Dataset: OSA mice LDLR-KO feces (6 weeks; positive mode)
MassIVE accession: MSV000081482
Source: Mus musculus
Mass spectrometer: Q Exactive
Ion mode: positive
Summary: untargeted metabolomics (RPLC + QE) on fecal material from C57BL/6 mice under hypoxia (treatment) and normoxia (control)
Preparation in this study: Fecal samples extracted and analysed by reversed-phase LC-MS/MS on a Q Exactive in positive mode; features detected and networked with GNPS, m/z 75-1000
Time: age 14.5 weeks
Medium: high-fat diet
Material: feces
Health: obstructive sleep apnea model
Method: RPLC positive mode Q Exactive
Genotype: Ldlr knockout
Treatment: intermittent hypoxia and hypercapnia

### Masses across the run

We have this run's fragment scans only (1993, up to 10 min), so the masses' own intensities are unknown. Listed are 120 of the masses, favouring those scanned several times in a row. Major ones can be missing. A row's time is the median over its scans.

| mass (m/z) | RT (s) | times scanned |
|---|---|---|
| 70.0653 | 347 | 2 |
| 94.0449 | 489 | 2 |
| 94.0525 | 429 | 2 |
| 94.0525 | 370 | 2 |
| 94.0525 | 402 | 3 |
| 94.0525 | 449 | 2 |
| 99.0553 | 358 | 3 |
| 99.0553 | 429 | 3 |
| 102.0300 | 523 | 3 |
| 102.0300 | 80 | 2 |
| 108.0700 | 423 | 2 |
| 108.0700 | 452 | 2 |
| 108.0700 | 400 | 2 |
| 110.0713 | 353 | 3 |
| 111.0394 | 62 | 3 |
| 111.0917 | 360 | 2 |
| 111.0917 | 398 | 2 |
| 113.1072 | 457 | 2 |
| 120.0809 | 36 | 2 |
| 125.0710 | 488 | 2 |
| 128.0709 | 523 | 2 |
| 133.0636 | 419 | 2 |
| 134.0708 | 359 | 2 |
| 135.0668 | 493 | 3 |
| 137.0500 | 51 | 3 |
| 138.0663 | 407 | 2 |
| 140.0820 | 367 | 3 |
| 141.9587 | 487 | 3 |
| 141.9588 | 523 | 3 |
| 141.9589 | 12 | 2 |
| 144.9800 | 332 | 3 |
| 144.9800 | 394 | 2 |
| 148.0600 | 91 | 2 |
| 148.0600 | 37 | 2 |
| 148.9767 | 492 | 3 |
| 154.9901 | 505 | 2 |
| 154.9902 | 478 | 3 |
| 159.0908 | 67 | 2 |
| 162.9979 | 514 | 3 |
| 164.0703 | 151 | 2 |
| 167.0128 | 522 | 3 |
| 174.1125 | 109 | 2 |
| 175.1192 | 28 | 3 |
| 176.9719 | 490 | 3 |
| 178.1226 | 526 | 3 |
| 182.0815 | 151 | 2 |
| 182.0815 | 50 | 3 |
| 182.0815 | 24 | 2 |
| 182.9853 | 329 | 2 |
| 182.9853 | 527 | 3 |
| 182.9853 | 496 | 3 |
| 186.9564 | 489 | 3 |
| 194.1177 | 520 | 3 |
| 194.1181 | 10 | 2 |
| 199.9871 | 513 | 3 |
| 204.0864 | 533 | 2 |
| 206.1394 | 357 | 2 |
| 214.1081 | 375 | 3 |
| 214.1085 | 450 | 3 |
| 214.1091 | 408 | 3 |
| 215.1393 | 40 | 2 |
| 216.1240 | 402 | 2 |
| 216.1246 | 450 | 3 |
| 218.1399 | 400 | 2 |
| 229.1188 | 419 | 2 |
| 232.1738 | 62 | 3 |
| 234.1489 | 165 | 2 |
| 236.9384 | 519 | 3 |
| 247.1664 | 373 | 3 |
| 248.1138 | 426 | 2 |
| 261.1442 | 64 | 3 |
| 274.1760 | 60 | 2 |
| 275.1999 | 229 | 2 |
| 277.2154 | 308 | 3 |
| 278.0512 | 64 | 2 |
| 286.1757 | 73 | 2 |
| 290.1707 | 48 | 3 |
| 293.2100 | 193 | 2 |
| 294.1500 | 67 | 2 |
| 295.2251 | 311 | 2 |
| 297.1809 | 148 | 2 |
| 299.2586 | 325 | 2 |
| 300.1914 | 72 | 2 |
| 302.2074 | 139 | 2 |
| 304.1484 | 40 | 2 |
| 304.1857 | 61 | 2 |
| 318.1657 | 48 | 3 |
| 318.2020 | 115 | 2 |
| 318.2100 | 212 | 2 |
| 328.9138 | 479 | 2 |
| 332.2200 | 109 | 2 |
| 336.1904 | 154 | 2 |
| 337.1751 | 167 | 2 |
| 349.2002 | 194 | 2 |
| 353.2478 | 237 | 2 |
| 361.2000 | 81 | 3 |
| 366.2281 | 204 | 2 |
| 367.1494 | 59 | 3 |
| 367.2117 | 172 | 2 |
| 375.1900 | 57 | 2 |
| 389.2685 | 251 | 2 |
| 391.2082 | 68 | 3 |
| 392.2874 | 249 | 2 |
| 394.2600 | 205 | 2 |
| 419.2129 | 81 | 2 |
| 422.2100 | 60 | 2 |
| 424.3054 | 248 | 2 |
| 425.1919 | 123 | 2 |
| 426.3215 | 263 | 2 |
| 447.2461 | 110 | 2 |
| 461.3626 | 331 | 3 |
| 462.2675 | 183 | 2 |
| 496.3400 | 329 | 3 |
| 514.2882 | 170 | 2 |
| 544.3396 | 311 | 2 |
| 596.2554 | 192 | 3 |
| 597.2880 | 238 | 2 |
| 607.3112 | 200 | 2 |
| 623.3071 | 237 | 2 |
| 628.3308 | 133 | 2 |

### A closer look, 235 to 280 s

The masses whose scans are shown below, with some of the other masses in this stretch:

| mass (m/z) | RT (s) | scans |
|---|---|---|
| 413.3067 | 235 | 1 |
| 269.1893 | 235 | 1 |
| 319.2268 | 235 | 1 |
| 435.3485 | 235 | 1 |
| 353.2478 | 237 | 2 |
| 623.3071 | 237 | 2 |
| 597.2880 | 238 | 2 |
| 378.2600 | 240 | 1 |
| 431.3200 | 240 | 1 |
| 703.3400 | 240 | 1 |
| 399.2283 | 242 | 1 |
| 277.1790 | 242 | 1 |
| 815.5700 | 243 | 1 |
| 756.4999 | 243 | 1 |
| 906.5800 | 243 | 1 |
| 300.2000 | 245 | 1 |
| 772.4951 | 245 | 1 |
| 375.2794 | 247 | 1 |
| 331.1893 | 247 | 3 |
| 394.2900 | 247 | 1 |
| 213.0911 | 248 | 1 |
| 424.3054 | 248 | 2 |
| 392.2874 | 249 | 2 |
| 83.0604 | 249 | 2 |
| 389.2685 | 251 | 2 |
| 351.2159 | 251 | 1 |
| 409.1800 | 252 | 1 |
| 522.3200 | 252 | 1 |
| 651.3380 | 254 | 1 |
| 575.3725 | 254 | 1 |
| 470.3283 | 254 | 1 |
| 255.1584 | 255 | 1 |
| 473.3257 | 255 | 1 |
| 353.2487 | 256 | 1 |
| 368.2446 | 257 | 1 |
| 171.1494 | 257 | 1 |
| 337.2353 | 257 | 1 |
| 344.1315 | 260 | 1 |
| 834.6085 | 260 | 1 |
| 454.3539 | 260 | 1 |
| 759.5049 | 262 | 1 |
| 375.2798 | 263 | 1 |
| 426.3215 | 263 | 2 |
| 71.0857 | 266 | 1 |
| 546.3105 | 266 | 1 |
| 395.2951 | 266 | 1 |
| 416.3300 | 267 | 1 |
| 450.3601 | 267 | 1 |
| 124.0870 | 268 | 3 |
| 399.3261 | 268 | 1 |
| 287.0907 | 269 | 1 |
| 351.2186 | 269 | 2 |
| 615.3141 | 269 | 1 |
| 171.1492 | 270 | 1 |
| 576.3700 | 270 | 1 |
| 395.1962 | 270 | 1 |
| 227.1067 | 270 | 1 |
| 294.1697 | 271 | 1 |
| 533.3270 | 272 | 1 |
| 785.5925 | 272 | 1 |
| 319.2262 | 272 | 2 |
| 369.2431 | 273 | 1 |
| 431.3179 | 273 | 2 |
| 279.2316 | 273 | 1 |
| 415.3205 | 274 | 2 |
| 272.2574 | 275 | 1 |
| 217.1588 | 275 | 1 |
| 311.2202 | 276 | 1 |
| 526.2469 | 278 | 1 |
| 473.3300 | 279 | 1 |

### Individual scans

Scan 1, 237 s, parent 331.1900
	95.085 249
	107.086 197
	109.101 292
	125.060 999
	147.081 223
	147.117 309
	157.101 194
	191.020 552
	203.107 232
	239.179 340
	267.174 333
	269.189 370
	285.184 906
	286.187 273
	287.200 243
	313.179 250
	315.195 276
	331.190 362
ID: C20H27O4+; most likely C20H26O4 as [M+H]+. No structure assigned. Confidence 0.71.
Peak formulas, by exact mass: 95.085 = C7H11+; 107.086 = C8H11+; 109.101 = C8H13+; 125.060 = C7H9O2+; 147.081 = C10H11O+; 147.117 = C11H15+; 157.101 = C12H13+; 203.107 = C13H15O2+; 239.179 = C18H23+; 267.174 = C19H23O+; 269.189 = C19H25O+; 285.184 = C19H25O2+; 287.200 = C19H27O2+; 313.179 = C20H25O3+; 331.190 = C20H27O4+ precursor

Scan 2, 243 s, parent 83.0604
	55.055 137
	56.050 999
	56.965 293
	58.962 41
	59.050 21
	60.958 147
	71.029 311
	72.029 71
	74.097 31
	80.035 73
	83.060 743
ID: Tentatively Fomepizole, Cc1cn[nH]c1 (C4H6N2, [M+H]+). Confidence 0.62. Class: Azoles. A better scan would help confirm this.
Peak formulas, by exact mass: 56.050 = C3H6N+; 83.060 = C4H7N2+ precursor
Chance of each structure for C4H6N2 [M+H]+: 62% Fomepizole, Cc1cn[nH]c1; 6% 4-methylimidazole, Cc1cnc[nH]1; 32% something else

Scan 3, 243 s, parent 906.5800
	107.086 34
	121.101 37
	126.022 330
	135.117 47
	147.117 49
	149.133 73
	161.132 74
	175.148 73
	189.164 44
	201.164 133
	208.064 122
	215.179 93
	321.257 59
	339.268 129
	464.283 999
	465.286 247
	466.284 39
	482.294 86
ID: Small ions: 161.132 C12H17+, 149.133 C11H17+.

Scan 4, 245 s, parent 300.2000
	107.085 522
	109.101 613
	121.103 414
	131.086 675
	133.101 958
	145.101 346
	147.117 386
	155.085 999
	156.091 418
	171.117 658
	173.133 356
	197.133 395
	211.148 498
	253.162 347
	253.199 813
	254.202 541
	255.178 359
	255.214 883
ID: Neutral losses: CH3NO to 255.178. Small ions: 109.101 C8H13+, 107.085 C8H11+.

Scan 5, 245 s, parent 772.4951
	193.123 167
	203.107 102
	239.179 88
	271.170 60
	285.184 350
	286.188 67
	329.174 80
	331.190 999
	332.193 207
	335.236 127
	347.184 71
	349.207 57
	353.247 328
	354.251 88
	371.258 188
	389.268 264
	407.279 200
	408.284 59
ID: Unknown.

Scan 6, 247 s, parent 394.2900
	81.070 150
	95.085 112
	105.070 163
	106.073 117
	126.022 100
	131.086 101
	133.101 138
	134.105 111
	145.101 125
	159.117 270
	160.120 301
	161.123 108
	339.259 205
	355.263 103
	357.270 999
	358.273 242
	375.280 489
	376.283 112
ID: Small ions: 159.117 C12H15+, 145.101 C11H13+, 133.101 C10H13+, 131.086 C10H11+, 105.070 C8H9+, 95.085 C7H11+, 81.070 C6H9+.

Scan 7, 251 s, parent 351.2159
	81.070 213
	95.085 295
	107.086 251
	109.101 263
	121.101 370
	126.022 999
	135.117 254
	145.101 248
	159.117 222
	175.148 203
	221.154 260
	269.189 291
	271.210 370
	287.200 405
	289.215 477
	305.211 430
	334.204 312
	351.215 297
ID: Composition C20H31O5+; not identified further. Confidence 0.98.
Peak formulas, by exact mass: 81.070 = C6H9+; 95.085 = C7H11+; 107.086 = C8H11+; 109.101 = C8H13+; 121.101 = C9H13+; 135.117 = C10H15+; 145.101 = C11H13+; 159.117 = C12H15+; 175.148 = C13H19+; 221.154 = C14H21O2+; 269.189 = C19H25O+; 287.200 = C19H27O2+; 289.215 = C19H29O2+; 305.211 = C19H29O3+; 351.215 = C20H31O5+ precursor

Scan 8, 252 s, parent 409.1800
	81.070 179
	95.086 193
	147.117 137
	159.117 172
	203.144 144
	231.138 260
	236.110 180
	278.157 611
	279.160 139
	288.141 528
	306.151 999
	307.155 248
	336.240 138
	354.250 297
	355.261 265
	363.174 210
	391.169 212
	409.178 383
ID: Formula candidates: C20H29N2O5S+ 0.26. Neutral losses: H2O to 391.169, CH2O2 to 363.174. Small ions: 159.117 C12H15+, 147.117 C11H15+, 95.086 C7H11+, 81.070 C6H9+.

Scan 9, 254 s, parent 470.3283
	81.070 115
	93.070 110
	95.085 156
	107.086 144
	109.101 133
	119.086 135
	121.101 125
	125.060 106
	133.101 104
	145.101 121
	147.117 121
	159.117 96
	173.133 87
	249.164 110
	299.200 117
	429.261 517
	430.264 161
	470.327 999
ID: Ion formula probably C29H44NO4+. Another ion of the same compound would help confirm this. Confidence 0.54.
Peak formulas, by exact mass: 81.070 = C6H9+; 93.070 = C7H9+; 95.085 = C7H11+; 107.086 = C8H11+; 109.101 = C8H13+; 119.086 = C9H11+; 121.101 = C9H13+; 125.060 = C7H9O2+; 133.101 = C10H13+; 145.101 = C11H13+; 147.117 = C11H15+; 159.117 = C12H15+; 173.133 = C13H17+; 249.164 = C19H21+; 299.200 = C20H27O2+; 470.327 = C29H44NO4+ precursor

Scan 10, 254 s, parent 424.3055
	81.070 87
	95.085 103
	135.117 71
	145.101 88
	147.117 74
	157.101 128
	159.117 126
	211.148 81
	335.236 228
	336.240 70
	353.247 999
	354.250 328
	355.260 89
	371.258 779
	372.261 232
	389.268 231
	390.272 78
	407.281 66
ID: Likely 3-Dehydrocholic acid, CC(CCC(=O)O)C1CCC2C3C(O)CC4CC(=O)CCC4(C)C3CC(O)C12C or a close isomer (C24H38O5, [M+NH4]+). Confidence 0.85. Class: Steroids and steroid derivatives.
Peak formulas, by exact mass: 81.070 = C6H9+; 95.085 = C7H11+; 135.117 = C10H15+; 145.101 = C11H13+; 147.117 = C11H15+; 157.101 = C12H13+; 159.117 = C12H15+; 211.148 = C16H19+; 335.236 = C24H31O+; 353.247 = C24H33O2+; 371.258 = C24H35O3+; 389.268 = C24H37O4+; 407.281 = C24H39O5+
Chance of each structure for C24H38O5 [M+NH4]+: 38% 3-Dehydrocholic acid, CC(CCC(=O)O)C1CCC2C3C(O)CC4CC(=O)CCC4(C)C3CC(O)C12C; 62% something else

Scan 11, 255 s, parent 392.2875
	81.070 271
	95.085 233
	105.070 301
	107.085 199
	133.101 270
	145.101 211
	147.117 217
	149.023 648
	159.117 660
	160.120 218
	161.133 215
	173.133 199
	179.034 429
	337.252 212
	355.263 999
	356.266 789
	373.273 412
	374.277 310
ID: C24H39O4+; most likely C24H38O4 as [M+H]+. No structure assigned. Confidence 0.76. Class: Steroids and steroid derivatives. What was isolated is the M+1 isotope of that ion.

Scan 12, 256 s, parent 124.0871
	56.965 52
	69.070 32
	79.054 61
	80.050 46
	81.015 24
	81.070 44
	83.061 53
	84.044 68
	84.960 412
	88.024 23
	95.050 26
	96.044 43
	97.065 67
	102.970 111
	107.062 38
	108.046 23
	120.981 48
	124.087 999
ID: Ion formula probably C6H10N3+. This spectrum alone may not be enough to confirm it.

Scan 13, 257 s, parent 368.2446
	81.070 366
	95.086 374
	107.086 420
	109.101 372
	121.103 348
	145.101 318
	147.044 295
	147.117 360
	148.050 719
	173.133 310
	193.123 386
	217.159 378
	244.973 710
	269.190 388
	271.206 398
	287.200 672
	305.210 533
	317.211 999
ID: C20H34NO5+; most likely C20H30O5 as [M+NH4]+. No structure assigned. Confidence 0.88.
Peak formulas, by exact mass: 81.070 = C6H9+; 95.086 = C7H11+; 107.086 = C8H11+; 109.101 = C8H13+; 121.103 = C9H13+; 145.101 = C11H13+; 147.044 = C9H7O2+; 147.117 = C11H15+; 173.133 = C13H17+; 193.123 = C12H17O2+; 217.159 = C15H21O+; 269.190 = C19H25O+; 271.206 = C19H27O+; 287.200 = C19H27O2+; 305.210 = C19H29O3+

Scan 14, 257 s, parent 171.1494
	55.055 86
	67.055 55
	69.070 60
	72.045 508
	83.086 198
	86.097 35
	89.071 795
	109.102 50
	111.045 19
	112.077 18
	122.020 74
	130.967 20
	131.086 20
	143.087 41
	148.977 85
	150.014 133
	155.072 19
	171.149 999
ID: Tentatively 3-Cyclohexyl-1,1-dimethylurea, CN(C)C(=O)NC1CCCCC1 (C9H18N2O, [M+H]+). Confidence 0.62.
Peak formulas, by exact mass: 55.055 = C4H7+; 67.055 = C5H7+; 69.070 = C5H9+; 72.045 = C3H6NO+; 83.086 = C6H11+; 86.097 = C5H12N+; 89.071 = C3H9N2O+; 109.102 = C8H13+; 171.149 = C9H19N2O+ precursor
Chance of each structure for C9H18N2O [M+H]+: 62% 3-Cyclohexyl-1,1-dimethylurea, CN(C)C(=O)NC1CCCCC1; 38% something else

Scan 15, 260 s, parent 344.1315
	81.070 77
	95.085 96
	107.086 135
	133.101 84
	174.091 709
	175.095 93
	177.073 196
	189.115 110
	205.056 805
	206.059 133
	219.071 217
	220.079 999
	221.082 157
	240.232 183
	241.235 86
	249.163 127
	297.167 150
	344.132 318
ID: Formula candidates: C19H22NO3S+ 0.43. Small ions: 133.101 C10H13+, 107.086 C8H11+, 95.085 C7H11+, 81.070 C6H9+.

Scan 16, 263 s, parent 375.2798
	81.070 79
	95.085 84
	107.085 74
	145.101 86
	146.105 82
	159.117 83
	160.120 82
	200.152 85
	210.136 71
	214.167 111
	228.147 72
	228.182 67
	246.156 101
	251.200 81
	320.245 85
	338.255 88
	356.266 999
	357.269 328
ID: Small ions: 159.117 C12H15+, 145.101 C11H13+, 107.085 C8H11+, 95.085 C7H11+, 81.070 C6H9+.

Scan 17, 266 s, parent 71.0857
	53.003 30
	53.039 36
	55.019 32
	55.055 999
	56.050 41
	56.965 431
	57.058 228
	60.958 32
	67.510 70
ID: Composition C5H11+; not identified further. Confidence 0.93.
Peak formulas, by exact mass: 55.055 = C4H7+

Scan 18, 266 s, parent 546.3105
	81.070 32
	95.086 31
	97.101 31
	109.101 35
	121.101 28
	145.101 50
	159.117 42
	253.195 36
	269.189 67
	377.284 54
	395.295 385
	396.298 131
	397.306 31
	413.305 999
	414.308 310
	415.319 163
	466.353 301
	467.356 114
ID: Ion formula probably C27H48NO8S+. A better scan would help confirm this. Confidence 0.75.
Peak formulas, by exact mass: 145.101 = C11H13+; 159.117 = C12H15+; 269.189 = C19H25O+; 377.284 = C24H41OS+; 395.295 = C24H43O2S+; 413.305 = C24H45O3S+; 466.353 = C27H48NO5+

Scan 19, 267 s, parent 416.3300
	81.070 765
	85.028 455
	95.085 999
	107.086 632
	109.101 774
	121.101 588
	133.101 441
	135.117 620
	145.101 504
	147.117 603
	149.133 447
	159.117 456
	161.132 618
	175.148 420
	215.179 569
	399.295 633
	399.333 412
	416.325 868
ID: Formula candidates: C30H42N+ 0.37. Small ions: 161.132 C12H17+, 149.133 C11H17+, 147.117 C11H15+, 145.101 C11H13+, 135.117 C10H15+, 133.101 C10H13+, 121.101 C9H13+, 109.101 C8H13+, 107.086 C8H11+, 95.085 C7H11+, 85.028 C4H5O2+, 81.070 C6H9+.

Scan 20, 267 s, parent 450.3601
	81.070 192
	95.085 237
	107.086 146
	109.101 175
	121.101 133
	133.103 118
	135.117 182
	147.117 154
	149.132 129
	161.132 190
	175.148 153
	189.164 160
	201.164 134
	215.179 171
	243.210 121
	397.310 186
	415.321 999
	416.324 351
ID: C27H48NO4+; most likely C27H44O4 as [M+NH4]+. No structure assigned. Confidence 0.81. Class: Steroids and steroid derivatives.
Peak formulas, by exact mass: 81.070 = C6H9+; 95.085 = C7H11+; 107.086 = C8H11+; 109.101 = C8H13+; 121.101 = C9H13+; 135.117 = C10H15+; 147.117 = C11H15+; 149.132 = C11H17+; 161.132 = C12H17+; 175.148 = C13H19+; 189.164 = C14H21+; 201.164 = C15H21+; 215.179 = C16H23+; 243.210 = C18H27+; 397.310 = C27H41O2+; 415.321 = C27H43O3+

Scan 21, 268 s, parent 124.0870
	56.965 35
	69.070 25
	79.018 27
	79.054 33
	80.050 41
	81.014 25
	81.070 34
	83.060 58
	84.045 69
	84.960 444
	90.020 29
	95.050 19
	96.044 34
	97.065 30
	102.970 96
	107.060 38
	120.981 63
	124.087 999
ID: Ion formula probably C6H10N3+.

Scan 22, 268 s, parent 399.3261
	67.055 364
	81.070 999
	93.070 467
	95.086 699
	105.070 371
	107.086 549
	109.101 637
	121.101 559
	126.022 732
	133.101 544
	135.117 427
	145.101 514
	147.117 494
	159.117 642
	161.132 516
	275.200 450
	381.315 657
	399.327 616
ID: Ion formula probably C27H43O2+. Confidence 0.80.
Peak formulas, by exact mass: 67.055 = C5H7+; 81.070 = C6H9+; 93.070 = C7H9+; 95.086 = C7H11+; 105.070 = C8H9+; 107.086 = C8H11+; 109.101 = C8H13+; 121.101 = C9H13+; 133.101 = C10H13+; 135.117 = C10H15+; 145.101 = C11H13+; 147.117 = C11H15+; 159.117 = C12H15+; 161.132 = C12H17+; 275.200 = C18H27O2+; 381.315 = C27H41O+; 399.327 = C27H43O2+ precursor

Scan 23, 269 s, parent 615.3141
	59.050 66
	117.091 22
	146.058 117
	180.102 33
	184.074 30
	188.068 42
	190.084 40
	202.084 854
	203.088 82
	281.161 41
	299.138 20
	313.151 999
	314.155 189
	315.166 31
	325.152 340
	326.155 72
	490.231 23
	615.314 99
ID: [M+Na]+ of C33H44N4O6, probably Urobilinogen, CCC1=C(C)C(Cc2[nH]c(Cc3[nH]c(CC4NC(=O)C(C)=C4CC)c(C)c3CCC(=O)O)c(CCC(=O)O)c2C)NC1=O. Confidence 0.73. Class: Tetrapyrroles and derivatives.
Peak formulas, by exact mass: 59.050 = C3H7O+; 146.058 = C7H9NNaO+; 615.314 = C33H44N4NaO6+ precursor
Chance of each structure for C33H44N4O6 [M+Na]+: 73% Urobilinogen, CCC1=C(C)C(Cc2[nH]c(Cc3[nH]c(CC4NC(=O)C(C)=C4CC)c(C)c3CCC(=O)O)c(CCC(=O)O)c2C)NC1=O; 8% CCC1=C(C)C(Cc2[nH]c(Cc3[nH]c(CC4NC(=O)C(CC)=C4C)c(C)c3CCC(=O)O)c(CCC(=O)O)c2C)NC1=O; 19% something else

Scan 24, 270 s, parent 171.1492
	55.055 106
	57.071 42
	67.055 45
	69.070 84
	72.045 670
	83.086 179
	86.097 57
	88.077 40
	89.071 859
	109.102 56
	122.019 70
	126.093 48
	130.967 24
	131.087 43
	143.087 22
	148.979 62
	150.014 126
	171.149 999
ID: Tentatively 3-Cyclohexyl-1,1-dimethylurea, CN(C)C(=O)NC1CCCCC1 (C9H18N2O, [M+H]+). Confidence 0.62.
Peak formulas, by exact mass: 55.055 = C4H7+; 57.071 = C4H9+; 67.055 = C5H7+; 69.070 = C5H9+; 72.045 = C3H6NO+; 83.086 = C6H11+; 86.097 = C5H12N+; 88.077 = C4H10NO+; 89.071 = C3H9N2O+; 109.102 = C8H13+; 171.149 = C9H19N2O+ precursor
Chance of each structure for C9H18N2O [M+H]+: 62% 3-Cyclohexyl-1,1-dimethylurea, CN(C)C(=O)NC1CCCCC1; 38% something else

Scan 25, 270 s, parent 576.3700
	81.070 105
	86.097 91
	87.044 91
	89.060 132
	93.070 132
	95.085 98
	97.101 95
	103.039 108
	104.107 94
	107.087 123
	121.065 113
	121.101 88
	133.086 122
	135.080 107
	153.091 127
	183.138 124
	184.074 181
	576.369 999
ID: Small ions: 121.101 C9H13+, 107.087 C8H11+, 104.107 C5H14NO+, 103.039 C4H7O3+, 97.101 C7H13+, 93.070 C7H9+, 89.060 C4H9O2+, 87.044 C4H7O2+, 86.097 C5H12N+, 81.070 C6H9+. Often a marker: 104.107 (choline), 89.060 (polyethylene glycol unit); isomers are possible.

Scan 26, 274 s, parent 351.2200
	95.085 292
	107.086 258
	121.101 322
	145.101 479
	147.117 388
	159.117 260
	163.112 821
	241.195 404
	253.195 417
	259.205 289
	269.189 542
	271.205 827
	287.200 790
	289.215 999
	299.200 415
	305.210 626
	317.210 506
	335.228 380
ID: Formula candidates: C20H32ClN2O+ 0.14. Small ions: 159.117 C12H15+, 147.117 C11H15+, 145.101 C11H13+, 121.101 C9H13+, 107.086 C8H11+, 95.085 C7H11+.

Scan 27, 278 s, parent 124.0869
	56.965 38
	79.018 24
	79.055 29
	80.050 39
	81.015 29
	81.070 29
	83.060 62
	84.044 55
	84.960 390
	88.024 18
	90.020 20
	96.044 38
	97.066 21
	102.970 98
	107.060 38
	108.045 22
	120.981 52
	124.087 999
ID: Ion formula probably C6H10N3+. Another ion of the same compound would help confirm this.

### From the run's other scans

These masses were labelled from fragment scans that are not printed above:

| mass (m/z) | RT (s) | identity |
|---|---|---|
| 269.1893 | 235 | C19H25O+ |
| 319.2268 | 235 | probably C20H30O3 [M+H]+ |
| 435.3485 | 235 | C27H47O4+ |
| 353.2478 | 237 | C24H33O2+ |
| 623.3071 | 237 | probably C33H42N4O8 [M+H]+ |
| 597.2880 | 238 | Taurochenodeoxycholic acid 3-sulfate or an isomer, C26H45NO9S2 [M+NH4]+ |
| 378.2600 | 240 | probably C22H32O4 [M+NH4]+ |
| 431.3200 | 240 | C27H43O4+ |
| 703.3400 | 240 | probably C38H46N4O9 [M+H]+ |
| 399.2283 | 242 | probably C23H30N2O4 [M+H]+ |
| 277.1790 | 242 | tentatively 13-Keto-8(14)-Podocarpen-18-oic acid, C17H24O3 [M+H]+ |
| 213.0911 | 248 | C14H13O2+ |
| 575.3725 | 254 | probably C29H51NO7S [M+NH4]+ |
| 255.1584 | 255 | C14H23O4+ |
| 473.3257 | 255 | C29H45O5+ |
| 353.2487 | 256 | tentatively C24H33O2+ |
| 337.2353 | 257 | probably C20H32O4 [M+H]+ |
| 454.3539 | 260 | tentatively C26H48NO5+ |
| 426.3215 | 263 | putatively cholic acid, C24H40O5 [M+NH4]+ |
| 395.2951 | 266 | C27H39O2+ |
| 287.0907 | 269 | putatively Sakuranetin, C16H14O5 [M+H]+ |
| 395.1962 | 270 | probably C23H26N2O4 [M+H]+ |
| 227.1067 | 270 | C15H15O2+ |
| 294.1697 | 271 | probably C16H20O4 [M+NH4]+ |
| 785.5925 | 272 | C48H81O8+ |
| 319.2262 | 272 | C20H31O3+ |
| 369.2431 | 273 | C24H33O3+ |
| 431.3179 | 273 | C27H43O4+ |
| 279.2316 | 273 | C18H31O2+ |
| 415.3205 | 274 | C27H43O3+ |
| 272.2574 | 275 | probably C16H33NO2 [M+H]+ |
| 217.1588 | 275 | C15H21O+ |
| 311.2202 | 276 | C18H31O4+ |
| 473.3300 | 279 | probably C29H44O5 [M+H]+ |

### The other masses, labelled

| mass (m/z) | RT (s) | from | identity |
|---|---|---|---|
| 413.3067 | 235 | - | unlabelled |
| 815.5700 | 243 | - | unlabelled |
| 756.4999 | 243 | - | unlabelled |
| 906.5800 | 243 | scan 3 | unlabelled |
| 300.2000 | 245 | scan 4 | unlabelled |
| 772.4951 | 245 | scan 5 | unlabelled |
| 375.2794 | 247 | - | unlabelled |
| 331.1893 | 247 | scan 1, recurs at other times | probably C20H26O4 [M+H]+ (perhaps background, or a peak's tail) |
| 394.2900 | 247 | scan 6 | unlabelled |
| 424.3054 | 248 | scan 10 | likely 3-Dehydrocholic acid or an isomer, C24H38O5 [M+NH4]+ |
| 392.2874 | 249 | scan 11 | perhaps an isotope peak of C24H39O4+ |
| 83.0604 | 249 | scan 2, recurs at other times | tentatively Fomepizole, C4H6N2 [M+H]+ (perhaps background, or a peak's tail) |
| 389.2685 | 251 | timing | probably [M+H-H2O]+ of the molecule that gives 424.3054 (likely 3-Dehydrocholic acid or an isomer) |
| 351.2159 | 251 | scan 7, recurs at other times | C20H31O5+ (perhaps background, or a peak's tail) |
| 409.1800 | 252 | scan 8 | unlabelled |
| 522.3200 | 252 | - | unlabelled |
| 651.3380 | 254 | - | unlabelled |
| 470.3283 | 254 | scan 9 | tentatively C29H44NO4+ |
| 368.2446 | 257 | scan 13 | probably C20H30O5 [M+NH4]+ |
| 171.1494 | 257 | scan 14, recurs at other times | tentatively 3-Cyclohexyl-1,1-dimethylurea, C9H18N2O [M+H]+ (perhaps background, or a peak's tail) |
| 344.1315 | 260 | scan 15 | unlabelled |
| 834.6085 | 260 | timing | probably [2M+NH4]+ of the molecule that gives 426.3215 (putatively cholic acid) |
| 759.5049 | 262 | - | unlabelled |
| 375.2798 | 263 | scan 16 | unlabelled |
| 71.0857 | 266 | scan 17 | C5H11+ |
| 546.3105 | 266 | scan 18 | tentatively C27H48NO8S+ |
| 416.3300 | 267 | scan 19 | unlabelled |
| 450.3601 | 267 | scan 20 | probably C27H44O4 [M+NH4]+ |
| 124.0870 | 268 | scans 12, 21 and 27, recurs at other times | tentatively C6H10N3+ (perhaps background, or a peak's tail) |
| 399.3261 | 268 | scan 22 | tentatively C27H43O2+ |
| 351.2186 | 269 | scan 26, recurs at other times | unlabelled (perhaps background, or a peak's tail) |
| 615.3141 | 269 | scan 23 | likely Urobilinogen, C33H44N4O6 [M+Na]+ |
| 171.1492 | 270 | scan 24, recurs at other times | tentatively 3-Cyclohexyl-1,1-dimethylurea, C9H18N2O [M+H]+ (perhaps background, or a peak's tail) |
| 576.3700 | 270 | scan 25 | unlabelled |
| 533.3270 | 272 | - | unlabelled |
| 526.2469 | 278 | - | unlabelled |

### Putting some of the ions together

- At 248 s, 2 masses probably come from one molecule, likely 3-Dehydrocholic acid or an isomer (C24H38O5): 424.3054 [M+NH4]+ and 389.2685 [M+H-H2O]+.
- At 263 s, 2 masses probably come from one molecule, putatively cholic acid (C24H40O5): 426.3215 [M+NH4]+ and 834.6085 [2M+NH4]+.